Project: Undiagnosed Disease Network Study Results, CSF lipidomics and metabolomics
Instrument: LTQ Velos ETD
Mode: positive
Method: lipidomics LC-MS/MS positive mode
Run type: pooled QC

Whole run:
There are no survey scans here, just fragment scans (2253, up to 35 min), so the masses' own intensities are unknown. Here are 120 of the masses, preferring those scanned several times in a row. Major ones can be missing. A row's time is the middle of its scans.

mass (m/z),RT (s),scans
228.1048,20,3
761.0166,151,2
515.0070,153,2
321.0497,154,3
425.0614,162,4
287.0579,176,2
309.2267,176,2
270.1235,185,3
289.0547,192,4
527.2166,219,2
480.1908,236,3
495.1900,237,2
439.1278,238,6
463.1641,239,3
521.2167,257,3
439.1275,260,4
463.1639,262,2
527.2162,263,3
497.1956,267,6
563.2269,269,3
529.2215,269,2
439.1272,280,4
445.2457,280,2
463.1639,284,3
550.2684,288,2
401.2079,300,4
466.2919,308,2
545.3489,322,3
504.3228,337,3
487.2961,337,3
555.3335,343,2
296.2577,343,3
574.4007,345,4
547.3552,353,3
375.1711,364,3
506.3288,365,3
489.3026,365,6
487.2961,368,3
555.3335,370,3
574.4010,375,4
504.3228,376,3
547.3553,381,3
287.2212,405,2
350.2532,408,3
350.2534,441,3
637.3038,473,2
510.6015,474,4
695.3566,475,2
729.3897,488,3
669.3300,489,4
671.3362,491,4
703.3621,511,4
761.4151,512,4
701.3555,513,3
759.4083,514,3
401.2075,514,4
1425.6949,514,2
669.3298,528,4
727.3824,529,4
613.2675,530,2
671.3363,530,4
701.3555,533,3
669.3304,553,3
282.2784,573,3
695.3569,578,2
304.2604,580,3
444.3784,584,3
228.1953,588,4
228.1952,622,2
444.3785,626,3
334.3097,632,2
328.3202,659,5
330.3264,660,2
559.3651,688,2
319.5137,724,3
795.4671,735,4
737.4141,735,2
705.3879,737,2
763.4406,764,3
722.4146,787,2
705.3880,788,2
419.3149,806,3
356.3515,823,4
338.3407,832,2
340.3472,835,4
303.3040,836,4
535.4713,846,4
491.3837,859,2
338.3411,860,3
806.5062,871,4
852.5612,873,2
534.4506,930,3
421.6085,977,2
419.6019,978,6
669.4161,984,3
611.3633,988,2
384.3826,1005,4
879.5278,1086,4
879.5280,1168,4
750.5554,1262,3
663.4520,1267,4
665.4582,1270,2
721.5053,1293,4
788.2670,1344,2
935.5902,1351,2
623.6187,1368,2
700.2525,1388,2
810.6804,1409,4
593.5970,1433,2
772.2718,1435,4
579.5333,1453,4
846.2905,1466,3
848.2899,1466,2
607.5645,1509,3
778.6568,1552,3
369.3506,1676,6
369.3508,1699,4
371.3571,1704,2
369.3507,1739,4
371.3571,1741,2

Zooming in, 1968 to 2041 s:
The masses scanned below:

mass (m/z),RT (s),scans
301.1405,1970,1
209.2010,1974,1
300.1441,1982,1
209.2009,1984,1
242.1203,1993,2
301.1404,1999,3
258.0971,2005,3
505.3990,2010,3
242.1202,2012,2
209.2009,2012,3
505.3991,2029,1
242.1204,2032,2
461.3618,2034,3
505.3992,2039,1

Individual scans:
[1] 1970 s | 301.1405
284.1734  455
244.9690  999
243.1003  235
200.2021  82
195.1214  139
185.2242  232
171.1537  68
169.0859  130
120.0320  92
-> Best ion formula, uncertain: C16H22NaO4+. This scan alone may not settle the call.

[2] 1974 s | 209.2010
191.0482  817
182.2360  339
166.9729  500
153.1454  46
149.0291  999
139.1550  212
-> Composition C13H25N2+; not identified further. This scan alone may not settle the call. Some main peaks are unassigned, so the spectrum may be mixed.

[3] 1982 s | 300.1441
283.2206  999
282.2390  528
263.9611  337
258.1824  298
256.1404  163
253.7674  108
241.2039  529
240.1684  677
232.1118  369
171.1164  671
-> Not annotated.

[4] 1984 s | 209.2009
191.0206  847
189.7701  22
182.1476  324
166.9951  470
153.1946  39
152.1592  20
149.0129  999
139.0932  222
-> Composition C13H25N2+; not identified further. This scan alone may not settle the call. Some main peaks are unassigned, so the spectrum may be mixed.

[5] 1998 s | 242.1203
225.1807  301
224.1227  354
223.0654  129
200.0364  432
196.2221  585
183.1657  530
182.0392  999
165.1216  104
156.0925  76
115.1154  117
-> Best ion formula, uncertain: C12H20NO2S+. Some main peaks are unassigned, so the spectrum may be mixed.

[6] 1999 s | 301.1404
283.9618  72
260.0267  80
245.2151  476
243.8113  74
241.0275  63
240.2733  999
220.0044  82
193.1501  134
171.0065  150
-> Composition C16H22NaO4+; not identified further. Another ion of the same compound would help confirm this.

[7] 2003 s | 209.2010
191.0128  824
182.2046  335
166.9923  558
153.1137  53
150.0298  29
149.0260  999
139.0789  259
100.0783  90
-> Likely siloxane background ion. This scan alone may not settle the call. Estimated probability 0.92.

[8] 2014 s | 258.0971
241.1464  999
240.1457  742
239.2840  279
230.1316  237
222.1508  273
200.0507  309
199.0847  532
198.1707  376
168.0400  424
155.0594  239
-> Unassigned.

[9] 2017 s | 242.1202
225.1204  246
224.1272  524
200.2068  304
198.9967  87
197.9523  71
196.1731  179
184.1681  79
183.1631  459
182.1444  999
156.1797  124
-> Best ion formula, uncertain: C12H20NO2S+. This scan alone may not settle the call. Some main peaks are unassigned, so the spectrum may be mixed.

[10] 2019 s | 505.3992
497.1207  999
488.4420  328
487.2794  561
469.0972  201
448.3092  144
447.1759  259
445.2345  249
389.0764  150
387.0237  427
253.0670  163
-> Best ion formula, uncertain: C30H53N2O4+. This scan alone may not settle the call. Some main peaks are unassigned, so the spectrum may be mixed.

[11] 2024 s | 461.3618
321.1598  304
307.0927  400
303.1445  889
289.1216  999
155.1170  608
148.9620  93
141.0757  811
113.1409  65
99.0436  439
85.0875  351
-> Best ion formula, uncertain: C29H49O4+. Another ion of the same compound would help confirm this. Some main peaks are unassigned, so the spectrum may be mixed.

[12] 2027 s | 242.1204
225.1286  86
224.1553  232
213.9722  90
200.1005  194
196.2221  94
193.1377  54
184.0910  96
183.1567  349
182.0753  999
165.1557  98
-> Best ion formula, uncertain: C12H20NO2S+. Estimated probability 0.68.
Annotated peaks: 182.0753 = C10H14OS+•
Structure candidates for C12H19NO2S [M+H]+, most likely first: 0.11 CCCCCC(=O)OCCc1scnc1C | 0.07 CCSc1cc(OC)c(CCN)cc1OC | 0.82 not listed

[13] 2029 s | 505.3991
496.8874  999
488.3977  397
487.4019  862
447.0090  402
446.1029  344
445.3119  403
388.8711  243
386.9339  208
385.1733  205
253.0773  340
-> Best ion formula, uncertain: C30H53N2O4+. This scan alone may not settle the call.

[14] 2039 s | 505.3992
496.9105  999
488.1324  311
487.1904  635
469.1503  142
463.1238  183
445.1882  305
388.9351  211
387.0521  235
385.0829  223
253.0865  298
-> Best ion formula, uncertain: C30H53N2O4+. This scan alone may not settle the call. Some main peaks are unassigned, so the spectrum may be mixed.

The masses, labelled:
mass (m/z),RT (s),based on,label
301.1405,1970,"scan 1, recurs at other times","tentatively C16H22NaO4+ (perhaps background, or a peak's tail)"
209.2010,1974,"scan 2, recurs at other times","probably C13H25N2+ (the spectrum may be mixed) (perhaps background, or a peak's tail)"
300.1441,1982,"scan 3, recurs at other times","no label (perhaps background, or a peak's tail)"
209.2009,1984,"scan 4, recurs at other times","probably C13H25N2+ (the spectrum may be mixed) (perhaps background, or a peak's tail)"
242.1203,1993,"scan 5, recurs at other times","tentatively C12H20NO2S+ (the spectrum may be mixed) (perhaps background, or a peak's tail)"
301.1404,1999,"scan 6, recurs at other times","probably C16H22NaO4+ (perhaps background, or a peak's tail)"
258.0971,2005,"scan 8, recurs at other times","no label (perhaps background, or a peak's tail)"
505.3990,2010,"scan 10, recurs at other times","tentatively C30H53N2O4+ (the spectrum may be mixed) (perhaps background, or a peak's tail)"
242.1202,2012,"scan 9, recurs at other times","tentatively C12H20NO2S+ (the spectrum may be mixed) (perhaps background, or a peak's tail)"
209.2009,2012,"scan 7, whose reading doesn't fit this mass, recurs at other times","no label (perhaps background, or a peak's tail)"
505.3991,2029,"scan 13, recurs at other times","tentatively C30H53N2O4+ (perhaps background, or a peak's tail)"
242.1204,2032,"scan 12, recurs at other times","tentatively C12H20NO2S+ (perhaps background, or a peak's tail)"
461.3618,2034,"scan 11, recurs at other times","tentatively C29H49O4+ (the spectrum may be mixed) (perhaps background, or a peak's tail)"
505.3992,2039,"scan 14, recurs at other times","tentatively C30H53N2O4+ (the spectrum may be mixed) (perhaps background, or a peak's tail)"